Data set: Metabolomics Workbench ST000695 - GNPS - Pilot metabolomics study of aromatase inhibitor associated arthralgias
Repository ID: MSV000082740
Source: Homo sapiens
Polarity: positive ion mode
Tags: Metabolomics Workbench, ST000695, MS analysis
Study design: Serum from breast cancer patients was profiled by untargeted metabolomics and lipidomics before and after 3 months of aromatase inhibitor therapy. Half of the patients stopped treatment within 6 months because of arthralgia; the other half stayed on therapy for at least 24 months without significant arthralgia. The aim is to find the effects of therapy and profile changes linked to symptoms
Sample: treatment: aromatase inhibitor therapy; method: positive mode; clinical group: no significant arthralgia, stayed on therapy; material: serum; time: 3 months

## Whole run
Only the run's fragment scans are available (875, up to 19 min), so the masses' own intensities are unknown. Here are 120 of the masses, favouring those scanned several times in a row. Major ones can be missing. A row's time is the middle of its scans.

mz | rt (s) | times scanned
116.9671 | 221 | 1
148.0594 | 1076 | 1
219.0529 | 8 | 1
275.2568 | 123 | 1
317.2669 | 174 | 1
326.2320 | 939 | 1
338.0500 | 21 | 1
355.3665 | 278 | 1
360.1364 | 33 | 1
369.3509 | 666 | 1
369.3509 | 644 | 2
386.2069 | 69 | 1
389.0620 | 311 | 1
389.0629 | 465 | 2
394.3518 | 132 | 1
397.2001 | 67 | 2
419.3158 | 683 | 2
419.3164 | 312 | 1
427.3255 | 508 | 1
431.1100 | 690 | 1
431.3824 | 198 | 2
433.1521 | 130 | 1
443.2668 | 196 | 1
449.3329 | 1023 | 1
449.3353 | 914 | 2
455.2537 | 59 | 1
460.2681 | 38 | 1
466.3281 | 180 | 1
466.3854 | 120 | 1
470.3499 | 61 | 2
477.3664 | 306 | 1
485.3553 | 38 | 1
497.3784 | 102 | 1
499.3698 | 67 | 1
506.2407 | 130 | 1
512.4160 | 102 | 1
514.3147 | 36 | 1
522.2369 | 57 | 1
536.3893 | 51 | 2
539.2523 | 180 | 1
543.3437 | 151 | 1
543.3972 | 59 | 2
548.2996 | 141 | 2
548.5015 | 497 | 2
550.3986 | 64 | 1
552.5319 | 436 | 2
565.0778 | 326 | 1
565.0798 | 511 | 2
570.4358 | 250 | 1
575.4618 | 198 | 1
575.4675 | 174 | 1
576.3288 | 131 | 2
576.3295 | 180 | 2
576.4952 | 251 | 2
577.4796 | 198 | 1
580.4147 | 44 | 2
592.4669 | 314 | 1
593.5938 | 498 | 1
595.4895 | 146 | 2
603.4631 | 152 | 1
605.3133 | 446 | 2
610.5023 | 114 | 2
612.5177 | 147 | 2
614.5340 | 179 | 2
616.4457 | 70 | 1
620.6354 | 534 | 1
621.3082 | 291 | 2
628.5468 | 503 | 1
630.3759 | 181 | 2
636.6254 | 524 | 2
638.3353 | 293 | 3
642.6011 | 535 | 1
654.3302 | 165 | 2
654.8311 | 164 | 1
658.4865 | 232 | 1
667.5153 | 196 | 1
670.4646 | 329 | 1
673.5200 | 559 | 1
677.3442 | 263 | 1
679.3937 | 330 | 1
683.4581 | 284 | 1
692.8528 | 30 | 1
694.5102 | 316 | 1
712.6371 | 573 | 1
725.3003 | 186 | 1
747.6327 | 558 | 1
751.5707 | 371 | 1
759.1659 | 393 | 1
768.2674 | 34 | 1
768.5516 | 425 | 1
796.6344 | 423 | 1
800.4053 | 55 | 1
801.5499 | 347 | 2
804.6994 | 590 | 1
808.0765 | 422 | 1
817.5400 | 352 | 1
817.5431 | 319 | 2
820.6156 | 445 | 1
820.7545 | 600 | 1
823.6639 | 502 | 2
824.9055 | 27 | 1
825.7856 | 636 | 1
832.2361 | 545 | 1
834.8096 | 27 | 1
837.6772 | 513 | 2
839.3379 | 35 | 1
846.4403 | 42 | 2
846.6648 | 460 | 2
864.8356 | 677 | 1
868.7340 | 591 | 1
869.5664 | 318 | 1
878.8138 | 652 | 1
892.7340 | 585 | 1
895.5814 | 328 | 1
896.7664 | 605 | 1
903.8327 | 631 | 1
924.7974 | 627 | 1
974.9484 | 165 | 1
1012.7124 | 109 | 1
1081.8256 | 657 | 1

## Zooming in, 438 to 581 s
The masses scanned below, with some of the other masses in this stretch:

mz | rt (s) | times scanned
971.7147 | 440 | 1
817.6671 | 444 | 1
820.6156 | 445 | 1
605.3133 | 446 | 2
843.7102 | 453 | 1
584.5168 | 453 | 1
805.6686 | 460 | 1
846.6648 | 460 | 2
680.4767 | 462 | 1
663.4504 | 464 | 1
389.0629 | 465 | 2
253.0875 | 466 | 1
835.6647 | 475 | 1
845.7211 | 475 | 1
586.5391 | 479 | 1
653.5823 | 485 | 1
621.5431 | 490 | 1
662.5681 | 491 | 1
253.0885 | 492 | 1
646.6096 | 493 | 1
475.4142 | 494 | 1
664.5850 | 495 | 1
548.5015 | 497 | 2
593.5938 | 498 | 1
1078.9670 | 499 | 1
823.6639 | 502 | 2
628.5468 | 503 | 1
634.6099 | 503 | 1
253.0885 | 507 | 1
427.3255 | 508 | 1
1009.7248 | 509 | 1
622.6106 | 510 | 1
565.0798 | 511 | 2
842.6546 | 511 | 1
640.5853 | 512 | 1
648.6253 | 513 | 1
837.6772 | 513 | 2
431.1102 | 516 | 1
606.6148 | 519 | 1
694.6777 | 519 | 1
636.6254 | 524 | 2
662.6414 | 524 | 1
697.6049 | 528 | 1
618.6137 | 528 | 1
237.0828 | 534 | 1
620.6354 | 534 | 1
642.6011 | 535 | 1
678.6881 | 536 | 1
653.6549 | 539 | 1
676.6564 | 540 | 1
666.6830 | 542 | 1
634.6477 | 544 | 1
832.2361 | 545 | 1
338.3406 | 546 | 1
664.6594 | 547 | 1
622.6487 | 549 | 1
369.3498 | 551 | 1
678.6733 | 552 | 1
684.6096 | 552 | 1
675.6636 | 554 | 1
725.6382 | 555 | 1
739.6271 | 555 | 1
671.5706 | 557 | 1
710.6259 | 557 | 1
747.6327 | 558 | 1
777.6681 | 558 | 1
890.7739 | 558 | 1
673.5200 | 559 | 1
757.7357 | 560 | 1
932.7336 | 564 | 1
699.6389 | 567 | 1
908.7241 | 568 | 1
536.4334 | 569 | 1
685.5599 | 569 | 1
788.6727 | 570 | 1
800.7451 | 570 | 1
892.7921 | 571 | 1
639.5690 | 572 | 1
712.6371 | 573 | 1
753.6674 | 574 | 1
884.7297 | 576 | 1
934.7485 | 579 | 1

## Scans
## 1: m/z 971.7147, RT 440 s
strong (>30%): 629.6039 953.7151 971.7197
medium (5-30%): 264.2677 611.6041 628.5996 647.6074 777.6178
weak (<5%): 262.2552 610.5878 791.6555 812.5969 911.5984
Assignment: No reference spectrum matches. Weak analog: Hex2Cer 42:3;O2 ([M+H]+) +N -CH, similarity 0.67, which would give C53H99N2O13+. Formula: undetermined.

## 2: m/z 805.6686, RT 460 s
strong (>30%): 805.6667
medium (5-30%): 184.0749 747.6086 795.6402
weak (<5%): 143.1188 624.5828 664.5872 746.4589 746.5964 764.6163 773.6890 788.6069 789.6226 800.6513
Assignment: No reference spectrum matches. Formula: undetermined. Neutral losses: C3H9N to 746.5964. By mass alone: 143.1188 C7H15N2O+.

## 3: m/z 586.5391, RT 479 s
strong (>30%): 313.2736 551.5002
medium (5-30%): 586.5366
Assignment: C35H72NO5+; most likely C35H68O5 as [M+NH4]+. No structure assigned. Likely class: Glycerolipids.
Peak formulas, by exact mass:
  m/z 586.5366 C35H72NO5+ precursor
  m/z 551.5002 C35H67O4+
  m/z 313.2736 C19H37O3+

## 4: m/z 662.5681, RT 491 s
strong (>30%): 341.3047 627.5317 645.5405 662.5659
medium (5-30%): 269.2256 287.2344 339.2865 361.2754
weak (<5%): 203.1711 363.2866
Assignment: Level 3: DG 18:0_20:4 | C41H72O5 | [M+NH4]+. Double-bond positions are not determined.
Peak formulas, by exact mass:
  m/z 662.5659 C41H76NO5+ precursor
  m/z 627.5317 C41H71O4+
  m/z 361.2754 C23H37O3+
  m/z 341.3047 C21H41O3+
  m/z 269.2256 C20H29+

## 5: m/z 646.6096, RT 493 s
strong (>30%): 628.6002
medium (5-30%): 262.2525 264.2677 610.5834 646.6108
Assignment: The ion is C42H80NO3+. Likely class: Sphingolipids.
Peak formulas, by exact mass:
  m/z 646.6108 C42H80NO3+ precursor
  m/z 628.6002 C42H78NO2+
  m/z 264.2677 C18H34N+
  m/z 262.2525 C18H32N+

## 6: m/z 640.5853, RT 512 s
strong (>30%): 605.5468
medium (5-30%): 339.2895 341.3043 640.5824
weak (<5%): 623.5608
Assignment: C39H78NO5+; most likely C39H74O5 as [M+NH4]+. No structure assigned. Likely class: Glycerolipids.
Peak formulas, by exact mass:
  m/z 640.5824 C39H78NO5+ precursor
  m/z 623.5608 C39H75O5+
  m/z 605.5468 C39H73O4+
  m/z 341.3043 C21H41O3+
  m/z 339.2895 C21H39O3+

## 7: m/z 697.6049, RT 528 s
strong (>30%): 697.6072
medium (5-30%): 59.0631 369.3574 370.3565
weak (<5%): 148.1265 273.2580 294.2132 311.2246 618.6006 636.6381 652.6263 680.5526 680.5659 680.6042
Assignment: Likely inorganic or metal-containing ion. This scan alone may not settle the call.

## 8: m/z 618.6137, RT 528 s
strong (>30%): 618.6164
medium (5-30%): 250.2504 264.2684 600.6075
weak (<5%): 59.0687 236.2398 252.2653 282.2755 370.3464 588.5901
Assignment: The ion is C41H80NO2+. Likely class: Sphingolipids. This scan alone may not settle the call.
Peak formulas, by exact mass:
  m/z 618.6164 C41H80NO2+ precursor
  m/z 600.6075 C41H78NO+
  m/z 264.2684 C18H34N+

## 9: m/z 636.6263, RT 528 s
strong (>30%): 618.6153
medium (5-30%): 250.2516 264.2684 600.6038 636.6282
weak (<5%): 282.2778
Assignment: Tentatively the lipid Cer 41:1;O2 (C41H81NO3, [M+H]+).
Peak formulas, by exact mass:
  m/z 636.6282 C41H82NO3+ precursor
  m/z 618.6153 C41H80NO2+
  m/z 600.6038 C41H78NO+
  m/z 282.2778 C18H36NO+
  m/z 264.2684 C18H34N+
  m/z 250.2516 C17H32N+

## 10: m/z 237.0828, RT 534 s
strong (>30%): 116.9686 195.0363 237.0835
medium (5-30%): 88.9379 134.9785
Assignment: Likely inorganic or metal-containing ion.

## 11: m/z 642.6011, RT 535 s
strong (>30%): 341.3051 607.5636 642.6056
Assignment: Best ion formula, uncertain: C39H80NO5+.
Peak formulas, by exact mass:
  m/z 642.6056 C39H80NO5+ precursor
  m/z 607.5636 C39H75O4+
  m/z 341.3051 C21H41O3+

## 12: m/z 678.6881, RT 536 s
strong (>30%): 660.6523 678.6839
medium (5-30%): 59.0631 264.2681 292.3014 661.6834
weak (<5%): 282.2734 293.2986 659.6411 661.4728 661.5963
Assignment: Likely inorganic or metal-containing ion. This scan alone may not settle the call.

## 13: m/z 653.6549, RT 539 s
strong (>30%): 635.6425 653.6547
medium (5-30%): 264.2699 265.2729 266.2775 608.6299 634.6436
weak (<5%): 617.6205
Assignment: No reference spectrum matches. Formula candidates: C41H85N2O3+, score 0.88. The first would be C41H84N2O3 as [M+H]+. Assuming C41H85N2O3+: fragments: 635.6425 C41H83N2O2+, 608.6299 C40H82NO2+, 264.2699 C18H34N+.

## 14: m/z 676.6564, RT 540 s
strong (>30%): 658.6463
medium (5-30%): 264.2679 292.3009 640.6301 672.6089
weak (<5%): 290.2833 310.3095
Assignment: Tentatively the lipid Cer 44:2;O2 (C44H85NO3, [M+H]+).
Peak formulas, by exact mass:
  m/z 658.6463 C44H84NO2+
  m/z 310.3095 C20H40NO+
  m/z 292.3009 C20H38N+
  m/z 290.2833 C20H36N+
  m/z 264.2679 C18H34N+

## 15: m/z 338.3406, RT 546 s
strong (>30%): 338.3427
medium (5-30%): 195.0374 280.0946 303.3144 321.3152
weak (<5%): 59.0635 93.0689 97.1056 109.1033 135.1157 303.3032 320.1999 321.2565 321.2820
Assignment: The ion is C22H44NO+.

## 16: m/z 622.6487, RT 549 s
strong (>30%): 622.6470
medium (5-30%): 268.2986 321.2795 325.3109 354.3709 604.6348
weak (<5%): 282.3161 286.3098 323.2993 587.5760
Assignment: C41H84NO2+; most likely C41H83NO2 as [M+H]+. No structure assigned.

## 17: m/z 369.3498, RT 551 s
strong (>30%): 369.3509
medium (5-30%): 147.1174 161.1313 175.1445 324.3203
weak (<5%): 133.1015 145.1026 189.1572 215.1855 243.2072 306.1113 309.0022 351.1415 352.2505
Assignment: The ion is C27H45+. This scan alone may not settle the call.

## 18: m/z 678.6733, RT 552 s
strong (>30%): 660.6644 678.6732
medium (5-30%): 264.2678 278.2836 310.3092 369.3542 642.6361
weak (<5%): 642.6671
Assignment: C44H88NO3+; most likely C44H87NO3 as [M+H]+. No structure assigned. Likely class: Sphingolipids.
Peak formulas, by exact mass:
  m/z 678.6732 C44H88NO3+ precursor
  m/z 660.6644 C44H86NO2+
  m/z 369.3542 C27H45+
  m/z 310.3092 C20H40NO+
  m/z 278.2836 C19H36N+
  m/z 264.2678 C18H34N+

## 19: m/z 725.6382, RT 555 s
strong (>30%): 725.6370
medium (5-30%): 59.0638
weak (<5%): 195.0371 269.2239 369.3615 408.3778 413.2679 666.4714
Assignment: Best ion formula, uncertain: C43H85N2O6+. Another ion of the same compound would help confirm this.

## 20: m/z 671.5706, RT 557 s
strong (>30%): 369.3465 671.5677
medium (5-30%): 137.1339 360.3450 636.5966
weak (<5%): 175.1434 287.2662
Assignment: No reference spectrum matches. Formula candidates: C42H75N2O4+, score 0.11.

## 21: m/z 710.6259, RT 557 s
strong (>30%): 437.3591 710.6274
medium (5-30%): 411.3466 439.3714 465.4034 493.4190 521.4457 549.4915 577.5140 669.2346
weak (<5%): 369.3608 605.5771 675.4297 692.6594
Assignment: The ion is C43H84NO6+. This scan alone may not settle the call.

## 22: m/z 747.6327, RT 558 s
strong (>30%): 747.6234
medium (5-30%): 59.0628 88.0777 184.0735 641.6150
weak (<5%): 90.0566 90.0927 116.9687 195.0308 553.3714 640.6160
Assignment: SM 37:0;O2, C42H87N2O6P, [M+H]+; sphingomyelin by its class-specific fragments.
Peak formulas, by exact mass:
  m/z 184.0735 C5H15NO4P+

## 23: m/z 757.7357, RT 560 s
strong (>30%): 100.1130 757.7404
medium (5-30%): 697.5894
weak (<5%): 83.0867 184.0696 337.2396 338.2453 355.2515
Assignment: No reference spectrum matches. Formula: undetermined. By mass alone: 100.1130 C6H14N+, 83.0867 C6H11+.

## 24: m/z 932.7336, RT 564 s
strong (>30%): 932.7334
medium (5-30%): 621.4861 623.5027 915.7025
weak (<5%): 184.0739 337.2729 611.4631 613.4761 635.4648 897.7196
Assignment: Best ion formula, uncertain: C59H98NO7+.
Peak formulas, by exact mass:
  m/z 932.7334 C59H98NO7+ precursor
  m/z 915.7025 C59H95O7+
  m/z 635.4648 C41H63O5+
  m/z 623.5027 C41H67O4+
  m/z 621.4861 C41H65O4+
  m/z 611.4631 C39H63O5+
  m/z 337.2729 C21H37O3+

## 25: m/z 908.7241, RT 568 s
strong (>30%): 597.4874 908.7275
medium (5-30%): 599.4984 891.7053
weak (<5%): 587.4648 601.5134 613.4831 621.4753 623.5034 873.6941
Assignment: C57H98NO7+; most likely C57H94O7 as [M+NH4]+. No structure assigned. Likely class: Glycerolipids.
Peak formulas, by exact mass:
  m/z 908.7275 C57H98NO7+ precursor
  m/z 891.7053 C57H95O7+
  m/z 873.6941 C57H93O6+
  m/z 623.5034 C41H67O4+
  m/z 613.4831 C39H65O5+
  m/z 597.4874 C39H65O4+
  m/z 587.4648 C37H63O5+

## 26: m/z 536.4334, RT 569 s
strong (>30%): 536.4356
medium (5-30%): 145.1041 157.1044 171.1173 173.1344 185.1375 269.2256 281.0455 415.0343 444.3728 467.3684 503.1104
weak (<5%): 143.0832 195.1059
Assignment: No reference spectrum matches. Formula: undetermined. By mass alone: 171.1173 C13H15+.

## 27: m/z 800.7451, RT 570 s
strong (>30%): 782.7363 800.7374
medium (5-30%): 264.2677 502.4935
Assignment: C52H98NO4+; most likely C52H97NO4 as [M+H]+. No structure assigned.
Peak formulas, by exact mass:
  m/z 782.7363 C52H96NO3+
  m/z 264.2677 C18H34N+
Chance of each structure for C52H97NO4 [M+H]+:
  CCCCCC=CCC=CCCCCCCCC(=O)OCC(NC(=O)CCCCCCCCCCCCCCC)C(O)C=CCCCCCCCCCCCCC (in silico) (0.18)
  something else (0.82)

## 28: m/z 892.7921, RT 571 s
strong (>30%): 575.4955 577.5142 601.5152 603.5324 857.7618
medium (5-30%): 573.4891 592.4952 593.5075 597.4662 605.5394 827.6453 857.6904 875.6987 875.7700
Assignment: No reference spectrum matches. Formula: undetermined. Neutral losses: NH3 to 875.7700, H2O + NH3 to 857.7618.

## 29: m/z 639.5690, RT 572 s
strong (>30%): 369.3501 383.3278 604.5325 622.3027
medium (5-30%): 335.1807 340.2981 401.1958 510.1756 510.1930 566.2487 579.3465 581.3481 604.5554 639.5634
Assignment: Best ion formula, uncertain: C43H75O3+. Another ion of the same compound would help confirm this.

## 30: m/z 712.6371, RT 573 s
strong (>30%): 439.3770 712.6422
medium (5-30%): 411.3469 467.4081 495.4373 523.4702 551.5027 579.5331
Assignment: Best ion formula, uncertain: C43H86NO6+.
Peak formulas, by exact mass:
  m/z 712.6422 C43H86NO6+ precursor
  m/z 579.5331 C37H71O4+
  m/z 551.5027 C35H67O4+
  m/z 523.4702 C33H63O4+
  m/z 467.4081 C29H55O4+
  m/z 439.3770 C27H51O4+
  m/z 411.3469 C25H47O4+

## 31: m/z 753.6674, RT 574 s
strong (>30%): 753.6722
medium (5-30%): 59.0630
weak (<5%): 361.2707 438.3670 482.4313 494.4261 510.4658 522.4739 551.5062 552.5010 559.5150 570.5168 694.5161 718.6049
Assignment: The ion is C45H89N2O6+. Another ion of the same compound would help confirm this.

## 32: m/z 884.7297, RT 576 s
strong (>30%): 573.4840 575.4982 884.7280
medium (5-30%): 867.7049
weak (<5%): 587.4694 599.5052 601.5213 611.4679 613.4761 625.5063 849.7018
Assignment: The ion is C55H98NO7+. Likely class: Glycerolipids.
Peak formulas, by exact mass:
  m/z 884.7280 C55H98NO7+ precursor
  m/z 867.7049 C55H95O7+
  m/z 849.7018 C55H93O6+
  m/z 625.5063 C37H69O7+
  m/z 611.4679 C39H63O5+
  m/z 601.5213 C39H69O4+
  m/z 599.5052 C39H67O4+
  m/z 587.4694 C37H63O5+
  m/z 573.4840 C37H65O4+

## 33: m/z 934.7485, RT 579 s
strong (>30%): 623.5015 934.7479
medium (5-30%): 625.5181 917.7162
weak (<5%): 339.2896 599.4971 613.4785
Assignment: C59H100NO7+; most likely C59H96O7 as [M+NH4]+. No structure assigned. Likely class: Glycerolipids.
Peak formulas, by exact mass:
  m/z 934.7479 C59H100NO7+ precursor
  m/z 625.5181 C41H69O4+
  m/z 623.5015 C41H67O4+
  m/z 613.4785 C39H65O5+
  m/z 339.2896 C21H39O3+

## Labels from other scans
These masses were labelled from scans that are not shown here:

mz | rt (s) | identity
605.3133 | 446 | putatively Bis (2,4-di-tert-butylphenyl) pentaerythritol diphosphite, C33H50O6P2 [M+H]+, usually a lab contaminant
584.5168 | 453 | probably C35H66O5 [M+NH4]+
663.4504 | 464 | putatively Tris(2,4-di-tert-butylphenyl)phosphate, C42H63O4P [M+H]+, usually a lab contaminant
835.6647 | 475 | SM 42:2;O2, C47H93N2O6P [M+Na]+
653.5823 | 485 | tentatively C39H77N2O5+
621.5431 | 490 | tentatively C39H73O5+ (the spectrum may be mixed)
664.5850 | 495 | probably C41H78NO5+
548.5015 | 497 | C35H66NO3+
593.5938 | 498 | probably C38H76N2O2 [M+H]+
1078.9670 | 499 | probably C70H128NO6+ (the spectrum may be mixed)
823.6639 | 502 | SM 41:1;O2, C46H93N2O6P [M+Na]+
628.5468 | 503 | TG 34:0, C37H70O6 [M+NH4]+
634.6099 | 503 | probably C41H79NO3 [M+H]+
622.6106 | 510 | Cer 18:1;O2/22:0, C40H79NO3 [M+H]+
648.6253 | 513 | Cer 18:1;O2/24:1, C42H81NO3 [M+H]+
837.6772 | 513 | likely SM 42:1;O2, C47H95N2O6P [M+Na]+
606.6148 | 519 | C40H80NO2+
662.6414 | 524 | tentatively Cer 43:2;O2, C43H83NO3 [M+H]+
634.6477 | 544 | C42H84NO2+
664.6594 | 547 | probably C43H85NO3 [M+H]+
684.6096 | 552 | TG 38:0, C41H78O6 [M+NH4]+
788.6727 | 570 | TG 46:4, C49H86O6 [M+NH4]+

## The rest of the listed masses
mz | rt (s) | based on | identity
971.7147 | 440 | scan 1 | not assigned
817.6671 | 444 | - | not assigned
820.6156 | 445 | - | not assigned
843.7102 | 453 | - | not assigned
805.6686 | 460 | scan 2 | not assigned
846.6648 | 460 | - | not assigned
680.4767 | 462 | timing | probably [M+NH4]+ of the molecule that gives 663.4504 (putatively Tris(2,4-di-tert-butylphenyl)phosphate), usually a lab contaminant
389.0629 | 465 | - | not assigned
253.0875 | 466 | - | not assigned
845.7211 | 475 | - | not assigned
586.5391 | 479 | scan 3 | probably C35H68O5 [M+NH4]+
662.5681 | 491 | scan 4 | DG 18:0_20:4, C41H72O5 [M+NH4]+
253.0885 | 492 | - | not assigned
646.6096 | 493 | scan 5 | C42H80NO3+
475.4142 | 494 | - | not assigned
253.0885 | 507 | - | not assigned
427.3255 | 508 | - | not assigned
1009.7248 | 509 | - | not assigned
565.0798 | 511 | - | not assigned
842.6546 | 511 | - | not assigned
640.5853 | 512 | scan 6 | probably C39H74O5 [M+NH4]+
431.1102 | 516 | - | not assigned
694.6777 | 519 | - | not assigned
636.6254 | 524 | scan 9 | tentatively Cer 41:1;O2, C41H81NO3 [M+H]+
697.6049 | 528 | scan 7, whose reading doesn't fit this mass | not assigned
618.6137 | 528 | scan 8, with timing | probably [M+H-H2O]+ of the molecule that gives 636.6254 (tentatively Cer 41:1;O2)
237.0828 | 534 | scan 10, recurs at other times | probably an inorganic or metal-containing ion (perhaps background, or a peak's tail)
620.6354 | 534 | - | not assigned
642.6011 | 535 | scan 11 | tentatively C39H80NO5+
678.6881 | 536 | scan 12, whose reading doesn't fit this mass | not assigned
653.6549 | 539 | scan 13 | not assigned
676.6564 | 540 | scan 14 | tentatively Cer 44:2;O2, C44H85NO3 [M+H]+
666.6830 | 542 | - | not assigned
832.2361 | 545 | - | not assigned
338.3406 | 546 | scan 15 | probably C22H44NO+
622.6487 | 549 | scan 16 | probably C41H83NO2 [M+H]+
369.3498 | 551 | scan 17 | probably C27H45+
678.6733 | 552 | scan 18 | probably C44H87NO3 [M+H]+
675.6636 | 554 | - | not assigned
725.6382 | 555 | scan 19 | tentatively C43H85N2O6+
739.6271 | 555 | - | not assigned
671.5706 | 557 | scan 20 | not assigned
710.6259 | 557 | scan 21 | probably C43H84NO6+
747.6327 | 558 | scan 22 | SM 37:0;O2, C42H87N2O6P [M+H]+
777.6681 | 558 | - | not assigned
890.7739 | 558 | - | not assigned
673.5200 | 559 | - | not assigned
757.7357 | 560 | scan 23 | not assigned
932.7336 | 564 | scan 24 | tentatively C59H98NO7+
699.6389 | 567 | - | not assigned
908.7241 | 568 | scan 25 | probably C57H94O7 [M+NH4]+
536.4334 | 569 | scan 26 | not assigned
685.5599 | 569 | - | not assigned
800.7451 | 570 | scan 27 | probably C52H97NO4 [M+H]+
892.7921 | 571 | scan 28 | not assigned
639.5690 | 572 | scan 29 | tentatively C43H75O3+
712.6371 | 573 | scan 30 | tentatively C43H86NO6+
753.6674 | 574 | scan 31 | probably C45H89N2O6+
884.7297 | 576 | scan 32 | C55H98NO7+
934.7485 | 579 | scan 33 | probably C59H96O7 [M+NH4]+

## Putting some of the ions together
- At 464 s, 2 masses probably come from one molecule, putatively Tris(2,4-di-tert-butylphenyl)phosphate (C42H63O4P), usually a lab contaminant: 663.4504 [M+H]+ and 680.4767 [M+NH4]+.
- At 524 s, 2 masses probably come from one molecule, tentatively Cer 41:1;O2 (C41H81NO3): 636.6254 [M+H]+ and 618.6137 [M+H-H2O]+.